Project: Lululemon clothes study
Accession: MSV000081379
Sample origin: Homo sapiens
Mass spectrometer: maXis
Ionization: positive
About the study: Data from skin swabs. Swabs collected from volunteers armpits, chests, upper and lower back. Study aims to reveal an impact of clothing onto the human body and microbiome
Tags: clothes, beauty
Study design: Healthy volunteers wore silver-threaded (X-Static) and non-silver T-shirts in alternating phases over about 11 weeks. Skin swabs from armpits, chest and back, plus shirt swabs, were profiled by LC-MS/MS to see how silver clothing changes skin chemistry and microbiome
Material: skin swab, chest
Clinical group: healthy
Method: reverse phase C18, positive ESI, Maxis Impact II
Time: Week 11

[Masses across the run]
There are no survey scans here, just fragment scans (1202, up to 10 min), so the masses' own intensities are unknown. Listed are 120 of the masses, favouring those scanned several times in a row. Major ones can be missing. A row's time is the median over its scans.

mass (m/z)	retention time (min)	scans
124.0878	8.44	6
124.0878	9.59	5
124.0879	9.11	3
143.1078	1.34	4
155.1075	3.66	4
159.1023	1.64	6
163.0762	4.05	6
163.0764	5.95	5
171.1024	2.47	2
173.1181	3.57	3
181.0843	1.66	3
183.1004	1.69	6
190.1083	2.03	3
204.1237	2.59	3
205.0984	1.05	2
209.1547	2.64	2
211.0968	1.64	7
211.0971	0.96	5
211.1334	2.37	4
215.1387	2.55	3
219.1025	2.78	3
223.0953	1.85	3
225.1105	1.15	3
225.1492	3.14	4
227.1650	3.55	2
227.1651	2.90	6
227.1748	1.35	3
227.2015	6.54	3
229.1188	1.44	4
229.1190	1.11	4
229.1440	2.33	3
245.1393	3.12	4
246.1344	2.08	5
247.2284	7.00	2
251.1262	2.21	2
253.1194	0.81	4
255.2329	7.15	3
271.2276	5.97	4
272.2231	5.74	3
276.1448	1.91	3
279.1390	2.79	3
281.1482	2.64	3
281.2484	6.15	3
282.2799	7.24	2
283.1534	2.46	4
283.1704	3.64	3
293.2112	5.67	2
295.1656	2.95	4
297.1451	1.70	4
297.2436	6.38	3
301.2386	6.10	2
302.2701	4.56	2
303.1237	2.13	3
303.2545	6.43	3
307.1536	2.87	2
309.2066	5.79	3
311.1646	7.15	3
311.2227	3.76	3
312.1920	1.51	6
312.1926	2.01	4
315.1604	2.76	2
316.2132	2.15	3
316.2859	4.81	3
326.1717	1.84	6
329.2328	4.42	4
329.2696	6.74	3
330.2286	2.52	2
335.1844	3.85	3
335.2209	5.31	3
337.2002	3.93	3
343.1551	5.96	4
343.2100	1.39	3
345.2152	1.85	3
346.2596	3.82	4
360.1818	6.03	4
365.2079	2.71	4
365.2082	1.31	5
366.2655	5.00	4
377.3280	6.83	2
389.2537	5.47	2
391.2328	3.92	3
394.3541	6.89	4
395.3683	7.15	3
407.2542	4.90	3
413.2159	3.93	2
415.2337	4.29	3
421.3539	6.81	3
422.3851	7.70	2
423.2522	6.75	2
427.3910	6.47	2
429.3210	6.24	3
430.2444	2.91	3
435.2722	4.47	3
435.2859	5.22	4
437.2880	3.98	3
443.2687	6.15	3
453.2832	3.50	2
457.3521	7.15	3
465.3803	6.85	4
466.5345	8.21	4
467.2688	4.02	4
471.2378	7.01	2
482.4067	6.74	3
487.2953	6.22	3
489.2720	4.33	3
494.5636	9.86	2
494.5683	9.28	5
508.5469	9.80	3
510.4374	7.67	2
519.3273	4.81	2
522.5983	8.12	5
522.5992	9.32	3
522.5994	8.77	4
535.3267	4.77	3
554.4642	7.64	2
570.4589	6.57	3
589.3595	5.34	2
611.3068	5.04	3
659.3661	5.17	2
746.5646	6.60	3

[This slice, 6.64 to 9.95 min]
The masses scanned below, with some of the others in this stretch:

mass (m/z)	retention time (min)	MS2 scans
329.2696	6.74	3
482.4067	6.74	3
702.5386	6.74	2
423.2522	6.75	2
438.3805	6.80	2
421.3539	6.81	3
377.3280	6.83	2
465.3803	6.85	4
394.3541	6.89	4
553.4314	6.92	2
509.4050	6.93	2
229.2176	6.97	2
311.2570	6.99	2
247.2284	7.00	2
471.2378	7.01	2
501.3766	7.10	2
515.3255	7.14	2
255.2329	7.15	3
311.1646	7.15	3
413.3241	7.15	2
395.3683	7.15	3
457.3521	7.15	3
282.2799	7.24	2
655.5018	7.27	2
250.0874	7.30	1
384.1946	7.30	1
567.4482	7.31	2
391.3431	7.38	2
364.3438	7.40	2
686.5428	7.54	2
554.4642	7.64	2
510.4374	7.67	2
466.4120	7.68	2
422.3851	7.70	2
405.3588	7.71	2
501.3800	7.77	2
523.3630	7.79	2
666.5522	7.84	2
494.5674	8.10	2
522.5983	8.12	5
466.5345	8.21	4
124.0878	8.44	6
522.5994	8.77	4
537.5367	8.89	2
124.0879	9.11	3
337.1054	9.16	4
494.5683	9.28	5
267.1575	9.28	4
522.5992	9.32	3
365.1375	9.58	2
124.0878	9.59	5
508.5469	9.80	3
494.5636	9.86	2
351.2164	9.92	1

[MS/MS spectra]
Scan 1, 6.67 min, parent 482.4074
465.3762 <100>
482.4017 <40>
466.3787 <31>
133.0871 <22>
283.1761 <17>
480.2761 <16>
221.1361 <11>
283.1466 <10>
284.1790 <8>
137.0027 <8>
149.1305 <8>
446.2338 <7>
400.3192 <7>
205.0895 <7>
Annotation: C25H56NO7+; most likely C25H52O7 as [M+NH4]+. No structure assigned. This scan alone may not settle the call.
Chance of each structure for C25H52O7 [M+NH4]+:
- CCCCCCCCCCCCCOCCOCCOCCOCCOCCOCCO 27%
- CC(C)CCCCCCCCCCOCCOCCOCCOCCOCCOCCO 12%
- something else 61%
Annotated peaks:
- 482.4017: precursor
- 465.3762: C25H53O7+ loss of NH3
- 283.1761: C12H27O7+

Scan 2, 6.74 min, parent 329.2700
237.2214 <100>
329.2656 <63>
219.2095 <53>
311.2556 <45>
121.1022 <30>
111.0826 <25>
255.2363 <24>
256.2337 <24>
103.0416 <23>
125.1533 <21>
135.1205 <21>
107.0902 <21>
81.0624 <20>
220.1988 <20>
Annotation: Likely the lipid MG 16:1 (C19H36O4, [M+H]+). Some main peaks are unassigned, so the spectrum may be mixed.

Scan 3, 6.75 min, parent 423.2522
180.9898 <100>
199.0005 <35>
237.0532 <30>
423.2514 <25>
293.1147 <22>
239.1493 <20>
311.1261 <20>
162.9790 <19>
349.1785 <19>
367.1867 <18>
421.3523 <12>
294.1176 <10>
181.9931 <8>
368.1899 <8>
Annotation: Likely dibutyl 2-dibutoxyphosphorylbutanedioate, CCCCOC(=O)CC(C(=O)OCCCC)P(=O)(OCCCC)OCCCC (C20H39O7P, [M+H]+).
Chance of each structure for C20H39O7P [M+H]+:
- dibutyl 2-dibutoxyphosphorylbutanedioate, CCCCOC(=O)CC(C(=O)OCCCC)P(=O)(OCCCC)OCCCC 74%
- something else 26%
Annotated peaks:
- 423.2514: precursor
- 367.1867: C16H32O7P+ loss of C4H8
- 349.1785: C16H30O6P+ loss of C4H10O
- 311.1261: C12H24O7P+
- 293.1147: C12H22O6P+
- 237.0532: C8H14O6P+
- 180.9898: C4H6O6P+
- 162.9790: C4H4O5P+

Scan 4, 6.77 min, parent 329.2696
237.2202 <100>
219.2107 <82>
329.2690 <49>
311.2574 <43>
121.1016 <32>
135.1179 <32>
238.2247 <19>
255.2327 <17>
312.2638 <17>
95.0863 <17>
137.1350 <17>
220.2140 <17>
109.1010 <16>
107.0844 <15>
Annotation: Likely the lipid MG 16:1 (C19H36O4, [M+H]+).
Annotated peaks:
- 329.2690: precursor
- 311.2574: C19H35O3+ loss of H2O
- 255.2327: C16H31O2+ loss of C3H6O2
- 237.2202: C16H29O+ loss of C3H8O3
- 219.2107: C16H27+
- 135.1179: C10H15+
- 121.1016: C9H13+
- 109.1010: C8H13+
- 107.0844: C8H11+
- 95.0863: C7H11+

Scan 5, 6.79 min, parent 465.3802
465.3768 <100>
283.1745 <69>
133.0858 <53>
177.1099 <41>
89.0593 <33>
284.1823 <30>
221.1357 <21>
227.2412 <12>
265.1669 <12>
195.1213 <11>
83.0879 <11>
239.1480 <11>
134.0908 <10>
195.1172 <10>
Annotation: C25H53O7+; most likely C25H52O7 as [M+H]+. No structure assigned.

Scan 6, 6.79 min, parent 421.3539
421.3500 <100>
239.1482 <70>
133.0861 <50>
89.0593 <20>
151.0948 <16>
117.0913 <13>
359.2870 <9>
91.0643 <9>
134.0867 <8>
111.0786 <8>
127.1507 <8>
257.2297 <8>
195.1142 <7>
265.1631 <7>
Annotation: C23H49O6+; most likely C23H48O6 as [M+H]+. No structure assigned.
Chance of each structure for C23H48O6 [M+H]+:
- 2-[2-[2-[2-(2-tridecoxyethoxy)ethoxy]ethoxy]ethoxy]ethanol, CCCCCCCCCCCCCOCCOCCOCCOCCOCCO 36%
- CCCCCCCCOCCOCCOCCOCCOCCOCCCCC 8%
- CCCCCCCOCCOCCOCCOCCOCCOCCCCCC 6%
- CCCCCCCC(CCCCC)OCCOCCOCCOCCOCCO 6%
- CCCCCCCCC(CCCC)OCCOCCOCCOCCOCCO 4%
- something else 40%
Annotated peaks:
- 421.3500: precursor
- 265.1631: C12H25O6+
- 239.1482: C10H23O6+
- 151.0948: C6H15O4+
- 117.0913: C6H13O2+
- 111.0786: C7H11O+

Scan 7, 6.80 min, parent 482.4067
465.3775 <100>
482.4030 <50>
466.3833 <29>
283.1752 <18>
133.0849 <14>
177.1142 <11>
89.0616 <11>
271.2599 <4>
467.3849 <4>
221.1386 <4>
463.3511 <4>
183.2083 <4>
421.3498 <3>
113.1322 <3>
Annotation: C25H56NO7+; most likely C25H52O7 as [M+NH4]+. No structure assigned. Likely class: Organooxygen compounds.
Chance of each structure for C25H52O7 [M+NH4]+:
- CCCCCCCCCCCCCOCCOCCOCCOCCOCCOCCO 33%
- CC(C)CCCCCCCCCCOCCOCCOCCOCCOCCOCCO 15%
- something else 52%
Annotated peaks:
- 482.4030: precursor
- 465.3775: C25H53O7+ loss of NH3
- 283.1752: C12H27O7+

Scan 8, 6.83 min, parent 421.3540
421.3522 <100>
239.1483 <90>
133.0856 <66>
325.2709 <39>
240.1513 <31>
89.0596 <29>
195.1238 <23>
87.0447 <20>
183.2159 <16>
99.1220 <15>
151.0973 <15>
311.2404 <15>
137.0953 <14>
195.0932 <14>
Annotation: Tentative composition C23H49O6+.

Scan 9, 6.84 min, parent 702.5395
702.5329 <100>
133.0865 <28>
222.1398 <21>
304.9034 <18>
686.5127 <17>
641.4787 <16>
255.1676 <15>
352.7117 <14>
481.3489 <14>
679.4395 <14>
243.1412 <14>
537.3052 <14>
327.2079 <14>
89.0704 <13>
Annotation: Tentative composition C35H76NO12+. This scan alone may not settle the call.

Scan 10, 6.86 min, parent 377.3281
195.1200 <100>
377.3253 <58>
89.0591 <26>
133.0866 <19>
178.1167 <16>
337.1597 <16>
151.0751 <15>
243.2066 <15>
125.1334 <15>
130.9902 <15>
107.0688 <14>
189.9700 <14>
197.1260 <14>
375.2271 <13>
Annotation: Tentative composition C21H45O5+. This scan alone may not settle the call. Some main peaks are unassigned, so the spectrum may be mixed.

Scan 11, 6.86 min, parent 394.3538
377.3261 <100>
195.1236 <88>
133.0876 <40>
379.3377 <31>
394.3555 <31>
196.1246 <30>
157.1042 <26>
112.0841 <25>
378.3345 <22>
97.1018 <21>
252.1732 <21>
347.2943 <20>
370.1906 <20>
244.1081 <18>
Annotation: Composition C21H48NO5+; not identified further. This scan alone may not settle the call.

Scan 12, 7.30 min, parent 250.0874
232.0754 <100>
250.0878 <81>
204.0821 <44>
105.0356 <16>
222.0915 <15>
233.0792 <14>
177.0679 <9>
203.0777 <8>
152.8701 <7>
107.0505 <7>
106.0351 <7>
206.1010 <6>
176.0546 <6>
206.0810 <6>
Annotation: Tentatively 2-Cyano-3,3-diphenylacrylic acid, N#CC(C(=O)O)=C(c1ccccc1)c1ccccc1 (C16H11NO2, [M+H]+).
Chance of each structure for C16H11NO2 [M+H]+:
- 2-Cyano-3,3-diphenylacrylic acid, N#CC(C(=O)O)=C(c1ccccc1)c1ccccc1 64%
- something else 36%
Annotated peaks:
- 250.0878: precursor
- 232.0754: C16H10NO+ loss of H2O
- 222.0915: C15H12NO+ loss of CO
- 204.0821: C15H10N+ loss of CH2O2
- 177.0679: C14H9+ loss of C2H3NO2
- 107.0505: C7H7O+

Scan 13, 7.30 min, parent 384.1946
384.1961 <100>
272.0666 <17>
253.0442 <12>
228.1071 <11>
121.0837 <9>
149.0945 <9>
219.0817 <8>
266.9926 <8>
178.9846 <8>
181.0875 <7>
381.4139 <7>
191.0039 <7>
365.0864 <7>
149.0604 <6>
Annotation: Composition C24H27NNaO2+; not identified further. This ion alone may not settle the call.

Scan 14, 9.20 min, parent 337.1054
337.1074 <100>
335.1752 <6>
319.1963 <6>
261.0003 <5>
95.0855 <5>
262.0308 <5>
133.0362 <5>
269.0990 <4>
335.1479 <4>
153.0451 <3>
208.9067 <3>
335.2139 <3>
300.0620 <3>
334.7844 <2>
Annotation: Tentative composition C18H18NaO5+. This ion alone may not settle the call.

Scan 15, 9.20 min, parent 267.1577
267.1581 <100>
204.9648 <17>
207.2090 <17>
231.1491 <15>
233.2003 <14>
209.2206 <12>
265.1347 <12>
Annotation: Tentative composition C15H23O4+. This scan alone may not settle the call.

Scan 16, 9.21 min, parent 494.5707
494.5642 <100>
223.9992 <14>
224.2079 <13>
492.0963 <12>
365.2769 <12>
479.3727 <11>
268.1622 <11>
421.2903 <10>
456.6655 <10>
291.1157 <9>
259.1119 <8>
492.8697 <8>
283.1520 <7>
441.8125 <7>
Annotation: Tentative composition C34H72N+. This scan alone may not settle the call.

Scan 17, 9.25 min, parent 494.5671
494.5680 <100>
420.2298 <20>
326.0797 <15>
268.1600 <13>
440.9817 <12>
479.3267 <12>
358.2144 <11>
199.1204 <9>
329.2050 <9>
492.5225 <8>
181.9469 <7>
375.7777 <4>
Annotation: Tentative composition C34H72N+. This scan alone may not settle the call.

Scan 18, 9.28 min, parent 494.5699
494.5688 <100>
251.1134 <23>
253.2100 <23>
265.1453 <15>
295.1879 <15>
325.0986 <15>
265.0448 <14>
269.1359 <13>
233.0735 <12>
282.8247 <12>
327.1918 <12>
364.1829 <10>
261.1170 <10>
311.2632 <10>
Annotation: Tentative composition C34H72N+. This scan alone may not settle the call. Some main peaks are unassigned, so the spectrum may be mixed.

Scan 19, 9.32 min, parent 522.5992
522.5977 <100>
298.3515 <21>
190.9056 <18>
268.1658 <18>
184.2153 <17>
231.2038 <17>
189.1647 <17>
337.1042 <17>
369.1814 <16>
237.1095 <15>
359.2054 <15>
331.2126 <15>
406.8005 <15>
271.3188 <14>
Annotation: Tentative composition C36H76N+. This scan alone may not settle the call. Some main peaks are unassigned, so the spectrum may be mixed.

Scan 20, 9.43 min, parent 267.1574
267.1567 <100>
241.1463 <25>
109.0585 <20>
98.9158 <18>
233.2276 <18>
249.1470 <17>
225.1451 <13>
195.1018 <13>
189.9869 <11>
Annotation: Tentative composition C15H23O4+. This scan alone may not settle the call.

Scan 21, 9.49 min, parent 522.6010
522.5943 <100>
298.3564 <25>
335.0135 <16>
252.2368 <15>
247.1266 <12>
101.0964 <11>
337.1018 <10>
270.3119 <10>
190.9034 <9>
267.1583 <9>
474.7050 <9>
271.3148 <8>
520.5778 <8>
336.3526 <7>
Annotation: Tentative composition C36H76N+. This scan alone may not settle the call.

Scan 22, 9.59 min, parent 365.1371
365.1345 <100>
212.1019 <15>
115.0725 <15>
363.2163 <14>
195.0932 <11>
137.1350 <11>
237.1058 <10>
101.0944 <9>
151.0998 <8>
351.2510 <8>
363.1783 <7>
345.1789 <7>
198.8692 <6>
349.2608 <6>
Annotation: Tentative composition C20H22NaO5+. This ion alone may not settle the call.

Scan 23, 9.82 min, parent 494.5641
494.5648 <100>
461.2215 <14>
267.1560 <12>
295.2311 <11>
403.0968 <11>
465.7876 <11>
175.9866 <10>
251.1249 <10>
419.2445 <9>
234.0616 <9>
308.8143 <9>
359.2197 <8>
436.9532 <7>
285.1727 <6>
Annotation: Tentative composition C34H72N+. This scan alone may not settle the call.

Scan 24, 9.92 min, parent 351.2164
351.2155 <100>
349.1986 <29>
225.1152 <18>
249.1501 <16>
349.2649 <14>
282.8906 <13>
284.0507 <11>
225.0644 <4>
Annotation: Candidate ion formulas, none certain: C21H27N4O+, score 0.22.

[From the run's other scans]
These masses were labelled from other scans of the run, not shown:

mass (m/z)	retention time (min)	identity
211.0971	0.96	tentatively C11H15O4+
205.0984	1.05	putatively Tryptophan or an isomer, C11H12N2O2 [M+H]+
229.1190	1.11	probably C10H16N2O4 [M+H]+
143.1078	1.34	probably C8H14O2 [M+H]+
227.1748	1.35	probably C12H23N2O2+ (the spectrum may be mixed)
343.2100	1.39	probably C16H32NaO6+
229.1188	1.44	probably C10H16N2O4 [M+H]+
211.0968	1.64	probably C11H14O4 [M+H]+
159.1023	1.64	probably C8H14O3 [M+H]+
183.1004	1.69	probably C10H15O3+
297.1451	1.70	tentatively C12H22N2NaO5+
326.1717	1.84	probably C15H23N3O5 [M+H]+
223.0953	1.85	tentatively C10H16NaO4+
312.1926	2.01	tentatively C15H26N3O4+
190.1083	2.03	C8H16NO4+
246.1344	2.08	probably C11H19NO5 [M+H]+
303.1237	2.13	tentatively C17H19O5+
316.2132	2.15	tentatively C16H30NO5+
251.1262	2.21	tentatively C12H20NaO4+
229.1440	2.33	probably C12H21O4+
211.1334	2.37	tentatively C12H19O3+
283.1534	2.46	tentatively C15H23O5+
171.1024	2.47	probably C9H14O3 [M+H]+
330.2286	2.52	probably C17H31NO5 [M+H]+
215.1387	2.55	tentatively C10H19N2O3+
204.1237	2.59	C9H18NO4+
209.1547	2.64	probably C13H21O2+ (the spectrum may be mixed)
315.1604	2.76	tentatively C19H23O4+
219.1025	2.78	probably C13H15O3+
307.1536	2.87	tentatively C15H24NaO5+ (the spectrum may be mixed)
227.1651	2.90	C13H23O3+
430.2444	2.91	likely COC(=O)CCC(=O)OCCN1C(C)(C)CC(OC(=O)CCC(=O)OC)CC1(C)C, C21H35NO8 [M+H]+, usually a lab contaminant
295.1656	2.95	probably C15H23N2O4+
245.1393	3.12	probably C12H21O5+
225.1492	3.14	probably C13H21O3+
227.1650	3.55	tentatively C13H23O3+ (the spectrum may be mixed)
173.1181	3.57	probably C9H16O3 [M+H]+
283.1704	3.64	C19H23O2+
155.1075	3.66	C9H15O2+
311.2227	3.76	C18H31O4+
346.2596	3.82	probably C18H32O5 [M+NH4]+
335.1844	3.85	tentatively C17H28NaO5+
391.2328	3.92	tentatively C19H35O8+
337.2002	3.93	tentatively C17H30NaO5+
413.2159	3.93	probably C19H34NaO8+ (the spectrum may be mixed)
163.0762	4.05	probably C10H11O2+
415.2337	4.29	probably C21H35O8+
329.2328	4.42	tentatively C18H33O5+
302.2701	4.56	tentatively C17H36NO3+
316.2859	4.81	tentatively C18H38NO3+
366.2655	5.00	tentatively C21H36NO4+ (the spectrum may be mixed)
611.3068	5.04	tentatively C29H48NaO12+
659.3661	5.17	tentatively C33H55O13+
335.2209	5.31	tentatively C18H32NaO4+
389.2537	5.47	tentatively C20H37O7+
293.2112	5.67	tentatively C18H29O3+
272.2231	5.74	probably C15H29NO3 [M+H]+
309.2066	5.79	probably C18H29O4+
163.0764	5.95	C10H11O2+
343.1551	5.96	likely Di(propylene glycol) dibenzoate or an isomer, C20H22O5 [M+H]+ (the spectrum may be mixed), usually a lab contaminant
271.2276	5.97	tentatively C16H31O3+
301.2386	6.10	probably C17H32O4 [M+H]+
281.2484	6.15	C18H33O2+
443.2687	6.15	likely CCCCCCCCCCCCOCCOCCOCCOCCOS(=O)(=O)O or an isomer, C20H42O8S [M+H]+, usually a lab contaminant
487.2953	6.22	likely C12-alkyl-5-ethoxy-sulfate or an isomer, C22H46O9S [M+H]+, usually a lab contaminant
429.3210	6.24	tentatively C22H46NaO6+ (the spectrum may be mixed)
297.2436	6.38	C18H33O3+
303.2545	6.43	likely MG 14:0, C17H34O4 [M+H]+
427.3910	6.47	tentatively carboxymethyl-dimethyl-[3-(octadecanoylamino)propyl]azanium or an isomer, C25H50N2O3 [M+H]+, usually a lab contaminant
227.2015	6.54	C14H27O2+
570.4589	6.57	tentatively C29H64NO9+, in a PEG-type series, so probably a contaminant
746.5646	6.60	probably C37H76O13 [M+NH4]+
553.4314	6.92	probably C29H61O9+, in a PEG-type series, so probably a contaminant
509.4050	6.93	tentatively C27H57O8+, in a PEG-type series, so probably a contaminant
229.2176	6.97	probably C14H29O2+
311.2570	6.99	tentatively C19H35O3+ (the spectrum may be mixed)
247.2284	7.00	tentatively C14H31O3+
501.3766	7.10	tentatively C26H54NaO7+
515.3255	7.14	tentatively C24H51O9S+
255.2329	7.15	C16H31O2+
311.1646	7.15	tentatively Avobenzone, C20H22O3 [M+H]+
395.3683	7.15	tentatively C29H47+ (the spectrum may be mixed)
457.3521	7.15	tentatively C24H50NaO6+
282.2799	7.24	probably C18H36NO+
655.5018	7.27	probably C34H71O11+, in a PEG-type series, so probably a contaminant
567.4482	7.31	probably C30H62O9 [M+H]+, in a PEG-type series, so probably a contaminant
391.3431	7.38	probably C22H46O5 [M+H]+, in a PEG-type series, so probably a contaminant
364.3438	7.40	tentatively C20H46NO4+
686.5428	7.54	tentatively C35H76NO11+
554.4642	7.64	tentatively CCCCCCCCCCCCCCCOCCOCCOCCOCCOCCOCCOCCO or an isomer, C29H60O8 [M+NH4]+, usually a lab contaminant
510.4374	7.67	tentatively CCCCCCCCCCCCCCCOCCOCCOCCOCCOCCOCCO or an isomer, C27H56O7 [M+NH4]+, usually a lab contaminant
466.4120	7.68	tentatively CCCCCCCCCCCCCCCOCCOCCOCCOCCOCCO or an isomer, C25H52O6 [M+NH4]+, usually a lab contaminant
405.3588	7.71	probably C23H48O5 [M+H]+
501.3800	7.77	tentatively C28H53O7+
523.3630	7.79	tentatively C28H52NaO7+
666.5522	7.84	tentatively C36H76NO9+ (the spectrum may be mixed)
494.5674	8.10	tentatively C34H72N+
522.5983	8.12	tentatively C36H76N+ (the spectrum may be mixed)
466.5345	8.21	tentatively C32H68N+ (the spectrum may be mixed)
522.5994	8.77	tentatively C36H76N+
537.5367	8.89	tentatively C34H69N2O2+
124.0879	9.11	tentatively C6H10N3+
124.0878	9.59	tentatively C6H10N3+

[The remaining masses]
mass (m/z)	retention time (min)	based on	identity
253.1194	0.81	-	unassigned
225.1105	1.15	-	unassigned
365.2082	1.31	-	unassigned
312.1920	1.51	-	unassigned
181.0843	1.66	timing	probably [M+Na]+ of the molecule that gives 159.1023 (C8H14O3)
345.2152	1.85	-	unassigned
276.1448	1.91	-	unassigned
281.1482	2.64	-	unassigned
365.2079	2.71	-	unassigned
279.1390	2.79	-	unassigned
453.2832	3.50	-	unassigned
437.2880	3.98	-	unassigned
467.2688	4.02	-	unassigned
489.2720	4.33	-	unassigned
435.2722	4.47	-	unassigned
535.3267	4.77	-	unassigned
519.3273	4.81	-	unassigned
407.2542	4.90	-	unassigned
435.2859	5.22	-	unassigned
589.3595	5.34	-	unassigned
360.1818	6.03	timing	probably [M+NH4]+ of the molecule that gives 343.1551 (likely Di(propylene glycol) dibenzoate or an isomer), usually a lab contaminant
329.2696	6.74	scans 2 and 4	likely MG 16:1, C19H36O4 [M+H]+ (the spectrum may be mixed)
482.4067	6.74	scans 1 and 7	probably C25H52O7 [M+NH4]+, in a PEG-type series, so probably a contaminant
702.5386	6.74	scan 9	tentatively C35H76NO12+
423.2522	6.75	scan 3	likely dibutyl 2-dibutoxyphosphorylbutanedioate, C20H39O7P [M+H]+, usually a lab contaminant
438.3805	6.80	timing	probably [M+NH4]+ of the molecule that gives 421.3539 (C23H48O6), in a PEG-type series, so probably a contaminant
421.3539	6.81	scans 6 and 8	probably C23H48O6 [M+H]+, in a PEG-type series, so probably a contaminant
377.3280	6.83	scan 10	tentatively C21H45O5+ (the spectrum may be mixed), in a PEG-type series, so probably a contaminant
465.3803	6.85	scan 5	probably C25H52O7 [M+H]+, in a PEG-type series, so probably a contaminant
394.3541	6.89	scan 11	probably C21H48NO5+, in a PEG-type series, so probably a contaminant
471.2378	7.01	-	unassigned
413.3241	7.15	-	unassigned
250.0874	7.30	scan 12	tentatively 2-Cyano-3,3-diphenylacrylic acid, C16H11NO2 [M+H]+
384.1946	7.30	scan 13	probably C24H27NNaO2+
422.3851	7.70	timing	probably [M+NH4]+ of the molecule that gives 405.3588 (C23H48O5)
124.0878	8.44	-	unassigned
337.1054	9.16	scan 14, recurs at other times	tentatively C18H18NaO5+ (perhaps background, or a peak's tail)
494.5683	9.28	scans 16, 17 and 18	tentatively C34H72N+
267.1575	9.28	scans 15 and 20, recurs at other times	tentatively C15H23O4+ (perhaps background, or a peak's tail)
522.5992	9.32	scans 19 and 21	tentatively C36H76N+ (the spectrum may be mixed)
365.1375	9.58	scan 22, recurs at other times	tentatively C20H22NaO5+ (perhaps background, or a peak's tail)
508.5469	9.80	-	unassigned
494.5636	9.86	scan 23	tentatively C34H72N+
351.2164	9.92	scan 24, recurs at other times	unassigned (perhaps background, or a peak's tail)

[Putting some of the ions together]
- At 1.64 min, 2 masses probably come from one molecule, C8H14O3: 159.1023 [M+H]+ and 181.0843 [M+Na]+.
- At 5.96 min, 2 masses probably come from one molecule, likely Di(propylene glycol) dibenzoate or an isomer (C20H22O5), usually a lab contaminant: 343.1551 [M+H]+ and 360.1818 [M+NH4]+.
- At 6.81 min, 2 masses probably come from one molecule, C23H48O6, in a PEG-type series, so probably a contaminant: 421.3539 [M+H]+ and 438.3805 [M+NH4]+.
- At 7.71 min, 2 masses probably come from one molecule, C23H48O5: 405.3588 [M+H]+ and 422.3851 [M+NH4]+.